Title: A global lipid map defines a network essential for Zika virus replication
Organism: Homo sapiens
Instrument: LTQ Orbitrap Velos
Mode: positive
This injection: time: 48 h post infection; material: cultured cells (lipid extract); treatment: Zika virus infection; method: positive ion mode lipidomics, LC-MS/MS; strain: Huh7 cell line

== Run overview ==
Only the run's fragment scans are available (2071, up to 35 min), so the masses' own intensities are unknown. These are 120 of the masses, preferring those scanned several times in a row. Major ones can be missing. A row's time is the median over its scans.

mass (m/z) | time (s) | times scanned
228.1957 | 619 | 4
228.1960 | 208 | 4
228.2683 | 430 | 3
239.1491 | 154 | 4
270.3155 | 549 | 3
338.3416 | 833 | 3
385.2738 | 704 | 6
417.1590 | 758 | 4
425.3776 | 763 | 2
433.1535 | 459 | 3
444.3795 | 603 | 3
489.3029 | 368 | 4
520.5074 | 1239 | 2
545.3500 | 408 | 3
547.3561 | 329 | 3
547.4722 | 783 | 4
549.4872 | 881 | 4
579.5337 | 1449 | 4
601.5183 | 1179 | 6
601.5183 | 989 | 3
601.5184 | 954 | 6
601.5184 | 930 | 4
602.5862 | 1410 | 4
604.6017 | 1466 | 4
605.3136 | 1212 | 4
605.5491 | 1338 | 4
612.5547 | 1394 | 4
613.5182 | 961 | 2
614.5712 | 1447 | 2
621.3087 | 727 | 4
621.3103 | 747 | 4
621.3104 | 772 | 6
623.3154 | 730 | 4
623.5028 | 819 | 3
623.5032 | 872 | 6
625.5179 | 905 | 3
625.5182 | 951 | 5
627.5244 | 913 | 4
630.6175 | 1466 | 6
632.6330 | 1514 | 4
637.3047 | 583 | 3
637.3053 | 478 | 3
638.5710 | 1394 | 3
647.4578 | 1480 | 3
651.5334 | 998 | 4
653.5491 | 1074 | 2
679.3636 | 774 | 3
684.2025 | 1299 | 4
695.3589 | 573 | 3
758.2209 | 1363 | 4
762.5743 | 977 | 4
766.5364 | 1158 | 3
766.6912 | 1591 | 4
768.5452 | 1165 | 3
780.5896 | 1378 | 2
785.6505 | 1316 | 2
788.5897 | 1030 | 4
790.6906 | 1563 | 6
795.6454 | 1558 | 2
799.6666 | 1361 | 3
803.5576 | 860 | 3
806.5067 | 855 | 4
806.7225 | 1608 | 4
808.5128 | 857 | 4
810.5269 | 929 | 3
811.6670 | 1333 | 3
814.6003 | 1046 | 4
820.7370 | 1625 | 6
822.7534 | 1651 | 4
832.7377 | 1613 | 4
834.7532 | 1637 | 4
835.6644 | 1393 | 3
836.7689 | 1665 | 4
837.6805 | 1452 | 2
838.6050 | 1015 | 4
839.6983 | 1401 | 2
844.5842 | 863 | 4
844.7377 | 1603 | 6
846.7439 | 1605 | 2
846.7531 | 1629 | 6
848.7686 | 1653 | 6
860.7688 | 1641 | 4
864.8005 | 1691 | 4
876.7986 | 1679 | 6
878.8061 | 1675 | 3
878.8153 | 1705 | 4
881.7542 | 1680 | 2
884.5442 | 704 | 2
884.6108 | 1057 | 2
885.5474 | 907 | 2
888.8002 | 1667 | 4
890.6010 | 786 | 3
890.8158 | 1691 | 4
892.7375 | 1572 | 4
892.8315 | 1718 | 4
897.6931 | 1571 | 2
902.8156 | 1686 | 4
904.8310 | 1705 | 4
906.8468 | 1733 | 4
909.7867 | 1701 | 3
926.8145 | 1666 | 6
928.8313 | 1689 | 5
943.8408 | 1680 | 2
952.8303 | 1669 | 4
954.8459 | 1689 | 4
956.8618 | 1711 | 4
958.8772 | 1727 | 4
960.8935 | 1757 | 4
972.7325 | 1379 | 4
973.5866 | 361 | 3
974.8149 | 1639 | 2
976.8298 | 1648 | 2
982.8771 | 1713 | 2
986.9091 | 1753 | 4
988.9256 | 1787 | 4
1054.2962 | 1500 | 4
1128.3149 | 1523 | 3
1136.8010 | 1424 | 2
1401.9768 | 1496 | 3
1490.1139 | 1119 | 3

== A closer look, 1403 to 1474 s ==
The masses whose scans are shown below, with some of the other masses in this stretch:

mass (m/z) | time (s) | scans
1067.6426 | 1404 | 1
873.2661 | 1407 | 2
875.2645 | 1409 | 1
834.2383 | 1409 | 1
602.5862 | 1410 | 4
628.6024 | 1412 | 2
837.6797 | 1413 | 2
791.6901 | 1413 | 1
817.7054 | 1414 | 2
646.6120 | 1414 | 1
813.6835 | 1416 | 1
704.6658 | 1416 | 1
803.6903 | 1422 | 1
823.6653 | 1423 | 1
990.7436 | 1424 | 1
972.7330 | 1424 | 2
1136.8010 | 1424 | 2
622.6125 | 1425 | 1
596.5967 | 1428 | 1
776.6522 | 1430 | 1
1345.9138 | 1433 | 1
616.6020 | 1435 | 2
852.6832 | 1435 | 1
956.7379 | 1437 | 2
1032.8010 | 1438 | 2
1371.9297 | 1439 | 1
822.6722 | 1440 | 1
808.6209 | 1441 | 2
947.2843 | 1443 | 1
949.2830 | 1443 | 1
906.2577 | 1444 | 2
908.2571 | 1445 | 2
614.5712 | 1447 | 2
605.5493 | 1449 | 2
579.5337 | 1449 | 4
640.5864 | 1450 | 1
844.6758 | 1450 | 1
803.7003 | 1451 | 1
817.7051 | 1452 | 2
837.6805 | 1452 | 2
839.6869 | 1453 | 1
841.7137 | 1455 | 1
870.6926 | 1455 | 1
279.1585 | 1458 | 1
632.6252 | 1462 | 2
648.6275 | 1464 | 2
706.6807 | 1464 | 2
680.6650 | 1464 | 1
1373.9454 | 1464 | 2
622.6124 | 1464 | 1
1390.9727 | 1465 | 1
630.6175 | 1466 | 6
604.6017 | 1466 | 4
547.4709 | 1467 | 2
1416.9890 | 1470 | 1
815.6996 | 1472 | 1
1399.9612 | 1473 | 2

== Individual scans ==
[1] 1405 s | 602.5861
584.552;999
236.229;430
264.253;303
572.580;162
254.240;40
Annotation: Ion C40H76NO2+, likely [M+H-H2O]+ of C40H77NO3; structure open. This scan alone may not settle the call.
Peak assignments: 584.552 C40H72O2+•

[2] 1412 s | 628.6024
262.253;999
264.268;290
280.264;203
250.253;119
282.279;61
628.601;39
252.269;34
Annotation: Ion formula C42H78NO2+; adduct and structure open.
Peak assignments: 250.253 C17H32N+ | 262.253 C18H32N+ | 264.268 C18H34N+ | 280.264 C18H34NO+ | 282.279 C18H36NO+ | 628.601 C42H78NO2+ precursor

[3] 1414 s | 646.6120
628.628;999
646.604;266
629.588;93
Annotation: Tentative composition C42H80NO3+. Some main peaks are unassigned, so the spectrum may be mixed.

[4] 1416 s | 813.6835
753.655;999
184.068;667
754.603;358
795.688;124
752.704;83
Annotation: Tentative composition C47H94N2O6P+.

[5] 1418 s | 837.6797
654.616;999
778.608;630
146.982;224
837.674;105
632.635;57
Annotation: Likely the lipid SM 42:1;O2 (C47H95N2O6P, [M+Na]+).
Peak assignments: 146.982 C2H5NaO4P+ | 632.635 C42H82NO2+ | 778.608 C44H86NNaO6P+ (C3H9N lost) | 837.674 C47H95N2NaO6P+ precursor

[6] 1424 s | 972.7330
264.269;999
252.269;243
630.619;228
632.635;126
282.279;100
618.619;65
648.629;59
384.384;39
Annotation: Ion C54H102NO13+, likely [M+H]+ of C54H101NO13; structure open.
Peak assignments: 252.269 C17H34N+ | 264.269 C18H34N+ | 282.279 C18H36NO+ | 618.619 C41H80NO2+ | 630.619 C42H80NO2+ | 632.635 C42H82NO2+ | 648.629 C42H82NO3+

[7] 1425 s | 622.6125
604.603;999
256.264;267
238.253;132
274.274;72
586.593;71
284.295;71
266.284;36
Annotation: Ion C40H80NO3+, likely [M+H]+ of C40H79NO3; structure open.
Peak assignments: 238.253 C16H32N+ | 256.264 C16H34NO+ | 274.274 C16H36NO2+ | 284.295 C18H38NO+ | 586.593 C40H76NO+ (2 H2O lost) | 604.603 C40H78NO2+ (H2O lost)

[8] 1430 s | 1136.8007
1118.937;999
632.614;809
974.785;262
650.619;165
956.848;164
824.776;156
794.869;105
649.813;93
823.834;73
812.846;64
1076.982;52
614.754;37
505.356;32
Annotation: Tentative composition C60H114NO18+. This scan alone may not settle the call.

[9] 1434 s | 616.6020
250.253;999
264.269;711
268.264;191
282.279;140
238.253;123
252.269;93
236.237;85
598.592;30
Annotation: [M+H-H2O]+ of Cer 41:2;O2, C41H79NO3 (rule-based lipid annotation).
Peak assignments: 236.237 C16H30N+ | 238.253 C16H32N+ | 250.253 C17H32N+ | 252.269 C17H34N+ | 264.269 C18H34N+ | 268.264 C17H34NO+ | 282.279 C18H36NO+

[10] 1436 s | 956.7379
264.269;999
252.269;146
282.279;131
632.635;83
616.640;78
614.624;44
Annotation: Tentatively the lipid Hex2Cer 42:1;O2 (C54H103NO13, [M+H-H2O]+).
Peak assignments: 252.269 C17H34N+ | 264.269 C18H34N+ | 282.279 C18H36NO+ | 614.624 C42H80NO+ | 616.640 C42H82NO+ | 632.635 C42H82NO2+

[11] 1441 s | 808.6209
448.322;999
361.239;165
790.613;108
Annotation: Ion formula C47H87NO7P+; adduct and structure open. This scan alone may not settle the call.

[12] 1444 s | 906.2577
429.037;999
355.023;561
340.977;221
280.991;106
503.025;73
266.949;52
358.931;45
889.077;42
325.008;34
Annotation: Reads as siloxane background ion. This scan alone may not settle the call.

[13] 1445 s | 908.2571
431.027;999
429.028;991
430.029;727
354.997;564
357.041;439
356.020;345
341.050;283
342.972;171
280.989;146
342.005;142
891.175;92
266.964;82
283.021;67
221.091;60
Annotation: Reads as siloxane background ion. This scan alone may not settle the call.

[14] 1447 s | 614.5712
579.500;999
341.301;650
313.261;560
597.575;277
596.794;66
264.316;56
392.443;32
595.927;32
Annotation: Tentative composition C37H76NO5+. This scan alone may not settle the call. Some main peaks are unassigned, so the spectrum may be mixed.

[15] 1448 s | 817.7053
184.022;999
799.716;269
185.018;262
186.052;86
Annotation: Tentative composition C47H96N2O6P+. What was isolated is the M+2 isotope of that ion.

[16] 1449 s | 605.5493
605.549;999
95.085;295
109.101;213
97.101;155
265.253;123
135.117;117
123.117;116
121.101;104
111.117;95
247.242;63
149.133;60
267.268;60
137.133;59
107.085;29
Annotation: Ion formula C39H73O4+; adduct and structure open.
Peak assignments: 95.085 C7H11+ | 97.101 C7H13+ | 107.085 C8H11+ | 109.101 C8H13+ | 111.117 C8H15+ | 121.101 C9H13+ | 123.117 C9H15+ | 135.117 C10H15+ | 137.133 C10H17+ | 149.133 C11H17+ | 247.242 C18H31+ | 265.253 C18H33O+ | 267.268 C18H35O+ | 605.549 C39H73O4+ precursor

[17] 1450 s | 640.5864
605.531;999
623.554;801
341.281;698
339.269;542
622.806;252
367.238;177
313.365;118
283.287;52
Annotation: Tentative composition C39H78NO5+.

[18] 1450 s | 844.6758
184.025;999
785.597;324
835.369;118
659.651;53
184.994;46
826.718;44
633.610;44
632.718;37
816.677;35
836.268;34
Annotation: Tentative composition C48H95NO8P+. This scan alone may not settle the call.

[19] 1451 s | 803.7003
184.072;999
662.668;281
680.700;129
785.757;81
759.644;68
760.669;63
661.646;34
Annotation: Fragments are those of a sphingomyelin. Mass fits SM 41:0;O2, C46H95N2O6P, as [M+H]+.

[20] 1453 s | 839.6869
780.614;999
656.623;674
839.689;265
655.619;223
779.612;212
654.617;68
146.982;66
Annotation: Tentatively the lipid SM 42:1;O2 (C47H95N2O6P, [M+Na]+). What was isolated is the M+2 isotope of that ion.

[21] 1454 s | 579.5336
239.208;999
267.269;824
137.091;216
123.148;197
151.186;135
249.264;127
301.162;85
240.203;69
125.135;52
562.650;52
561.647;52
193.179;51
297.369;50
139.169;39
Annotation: Tentative composition C37H71O4+.

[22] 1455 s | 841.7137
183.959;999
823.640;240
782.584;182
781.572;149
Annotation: Tentative composition C49H98N2O6P+. This scan alone may not settle the call. Some main peaks are unassigned, so the spectrum may be mixed.

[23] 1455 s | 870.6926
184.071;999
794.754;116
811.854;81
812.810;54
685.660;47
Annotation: Tentative composition C50H97NO8P+. This scan alone may not settle the call.

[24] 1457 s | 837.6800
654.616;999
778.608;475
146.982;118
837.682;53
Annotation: Likely the lipid SM 42:1;O2 (C47H95N2O6P, [M+Na]+).
Peak assignments: 146.982 C2H5NaO4P+ | 778.608 C44H86NNaO6P+ (C3H9N lost) | 837.682 C47H95N2NaO6P+ precursor

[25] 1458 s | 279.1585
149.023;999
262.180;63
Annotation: Ion C16H23O4+, likely [M+H]+ of C16H22O4; structure open. This scan alone may not settle the call.
Candidates for C16H22O4 [M+H]+, with the chance of each: Diisobutyl phthalate, CC(C)COC(=O)c1ccccc1C(=O)OCC(C)C, p=0.27 | Dibutyl phthalate, CCCCOC(=O)c1ccccc1C(=O)OCCCC, p=0.07 | Octyl hydrogen phthalate, CCCCCCCCOC(=O)c1ccccc1C(=O)O, p=0.06 | none of these, p=0.60
Peak assignments: 149.023 C8H5O3+

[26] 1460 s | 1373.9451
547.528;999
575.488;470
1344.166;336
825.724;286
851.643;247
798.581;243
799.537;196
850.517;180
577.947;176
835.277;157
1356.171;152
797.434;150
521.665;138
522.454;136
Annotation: Tentative composition C75H139O17P2+. Another ion of the same compound would help confirm this. Some main peaks are unassigned, so the spectrum may be mixed.

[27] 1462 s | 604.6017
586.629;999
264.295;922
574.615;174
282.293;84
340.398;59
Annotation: Ion formula C40H78NO2+; adduct and structure open. This scan alone may not settle the call. Some main peaks are unassigned, so the spectrum may be mixed.

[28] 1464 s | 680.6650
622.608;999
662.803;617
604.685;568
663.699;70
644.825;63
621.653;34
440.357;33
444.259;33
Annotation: Reads as inorganic or metal-containing ion.

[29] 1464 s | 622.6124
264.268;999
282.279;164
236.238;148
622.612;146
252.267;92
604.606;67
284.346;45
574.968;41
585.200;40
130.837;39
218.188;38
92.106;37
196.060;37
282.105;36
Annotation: Lipid: Cer 18:1;O2/22:0 (C40H79NO3, [M+H]+). Double-bond positions are not determined.
Peak assignments: 236.238 C16H30N+ | 264.268 C18H34N+ | 282.279 C18H36NO+ | 622.612 C40H80NO3+ precursor

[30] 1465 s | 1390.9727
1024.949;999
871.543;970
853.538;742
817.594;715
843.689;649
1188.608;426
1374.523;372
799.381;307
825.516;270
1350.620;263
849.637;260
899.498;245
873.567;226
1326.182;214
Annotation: Tentative composition C75H142NO17P2+. Another ion of the same compound would help confirm this.

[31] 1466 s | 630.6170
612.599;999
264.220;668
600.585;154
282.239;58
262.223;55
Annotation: Reads as inorganic or metal-containing ion.

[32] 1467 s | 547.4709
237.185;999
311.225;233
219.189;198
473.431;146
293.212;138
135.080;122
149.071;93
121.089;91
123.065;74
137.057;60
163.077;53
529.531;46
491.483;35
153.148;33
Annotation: Tentative composition C35H63O4+.
Peak assignments: 123.065 C4H11O4+ | 135.080 C9H11O+ | 237.185 C15H25O2+ | 293.212 C18H29O3+

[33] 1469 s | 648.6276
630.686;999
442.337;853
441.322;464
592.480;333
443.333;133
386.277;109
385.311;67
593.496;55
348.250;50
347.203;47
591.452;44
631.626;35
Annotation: Ion formula C42H82NO3+; adduct and structure open. This scan alone may not settle the call.

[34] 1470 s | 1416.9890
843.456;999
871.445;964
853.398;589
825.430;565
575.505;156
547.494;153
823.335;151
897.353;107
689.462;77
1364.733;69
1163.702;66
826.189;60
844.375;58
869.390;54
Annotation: Tentative composition C77H144NO17P2+. This scan alone may not settle the call. Some main peaks are unassigned, so the spectrum may be mixed.

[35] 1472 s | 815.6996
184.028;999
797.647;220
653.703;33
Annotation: Tentatively the lipid SM 42:1;O2 (C47H95N2O6P, [M+H]+).
Peak assignments: 184.028 C8H9O3P+•

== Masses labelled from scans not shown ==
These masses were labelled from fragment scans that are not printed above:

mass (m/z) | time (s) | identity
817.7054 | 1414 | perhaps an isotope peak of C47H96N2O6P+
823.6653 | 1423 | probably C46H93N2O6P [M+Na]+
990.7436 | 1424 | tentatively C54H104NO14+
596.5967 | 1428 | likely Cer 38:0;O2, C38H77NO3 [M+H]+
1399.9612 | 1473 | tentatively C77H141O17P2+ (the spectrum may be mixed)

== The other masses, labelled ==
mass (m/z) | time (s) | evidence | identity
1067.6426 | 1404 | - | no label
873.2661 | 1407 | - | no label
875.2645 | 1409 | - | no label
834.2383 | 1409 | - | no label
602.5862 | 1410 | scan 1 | probably C40H77NO3 [M+H-H2O]+
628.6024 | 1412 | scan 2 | C42H78NO2+
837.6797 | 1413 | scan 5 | likely SM 42:1;O2, C47H95N2O6P [M+Na]+
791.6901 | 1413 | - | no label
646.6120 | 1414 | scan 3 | tentatively C42H80NO3+ (the spectrum may be mixed)
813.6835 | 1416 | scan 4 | tentatively C47H94N2O6P+
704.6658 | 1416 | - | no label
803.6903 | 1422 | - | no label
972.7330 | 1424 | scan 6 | probably C54H101NO13 [M+H]+
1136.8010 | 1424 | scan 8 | tentatively C60H114NO18+
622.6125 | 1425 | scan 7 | probably C40H79NO3 [M+H]+
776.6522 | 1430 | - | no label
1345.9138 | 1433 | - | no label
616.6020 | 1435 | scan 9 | Cer 41:2;O2, C41H79NO3 [M+H-H2O]+
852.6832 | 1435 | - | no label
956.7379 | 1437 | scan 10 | tentatively Hex2Cer 42:1;O2, C54H103NO13 [M+H-H2O]+
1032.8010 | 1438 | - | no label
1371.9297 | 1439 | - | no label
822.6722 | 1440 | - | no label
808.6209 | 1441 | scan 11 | probably C47H87NO7P+
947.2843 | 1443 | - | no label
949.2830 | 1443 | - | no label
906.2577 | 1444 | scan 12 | probably a siloxane background ion
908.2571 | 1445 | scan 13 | probably a siloxane background ion
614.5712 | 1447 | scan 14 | tentatively C37H76NO5+ (the spectrum may be mixed)
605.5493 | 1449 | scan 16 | C39H73O4+
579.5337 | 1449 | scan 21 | tentatively C37H71O4+
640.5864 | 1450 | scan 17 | tentatively C39H78NO5+
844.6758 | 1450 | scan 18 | tentatively C48H95NO8P+
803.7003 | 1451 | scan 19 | SM 41:0;O2, C46H95N2O6P [M+H]+
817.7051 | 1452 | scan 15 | perhaps an isotope peak of C47H96N2O6P+
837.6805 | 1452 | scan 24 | likely SM 42:1;O2, C47H95N2O6P [M+Na]+
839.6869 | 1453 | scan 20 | perhaps an isotope peak of C47H95N2NaO6P+
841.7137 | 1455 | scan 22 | tentatively C49H98N2O6P+ (the spectrum may be mixed)
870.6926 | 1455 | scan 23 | tentatively C50H97NO8P+
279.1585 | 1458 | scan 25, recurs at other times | probably C16H22O4 [M+H]+ (perhaps background, or a peak's tail)
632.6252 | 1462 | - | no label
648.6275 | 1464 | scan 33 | probably C42H82NO3+
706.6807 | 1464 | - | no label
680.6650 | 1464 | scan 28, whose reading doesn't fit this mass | no label
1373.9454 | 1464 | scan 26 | tentatively C75H139O17P2+ (the spectrum may be mixed)
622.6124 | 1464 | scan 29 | Cer 18:1;O2/22:0, C40H79NO3 [M+H]+
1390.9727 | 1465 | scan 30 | tentatively C75H142NO17P2+
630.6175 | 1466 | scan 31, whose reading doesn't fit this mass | no label
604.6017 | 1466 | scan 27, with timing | probably [M+H-H2O]+ of the molecule that gives 622.6124 (Cer 18:1;O2/22:0)
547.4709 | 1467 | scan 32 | tentatively C35H63O4+
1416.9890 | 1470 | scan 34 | tentatively C77H144NO17P2+ (the spectrum may be mixed)
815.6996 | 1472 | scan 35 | tentatively SM 42:1;O2, C47H95N2O6P [M+H]+

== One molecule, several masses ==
- At 1464 s, 2 masses probably come from one molecule, Cer 18:1;O2/22:0 (C40H79NO3): 622.6124 [M+H]+ and 604.6017 [M+H-H2O]+.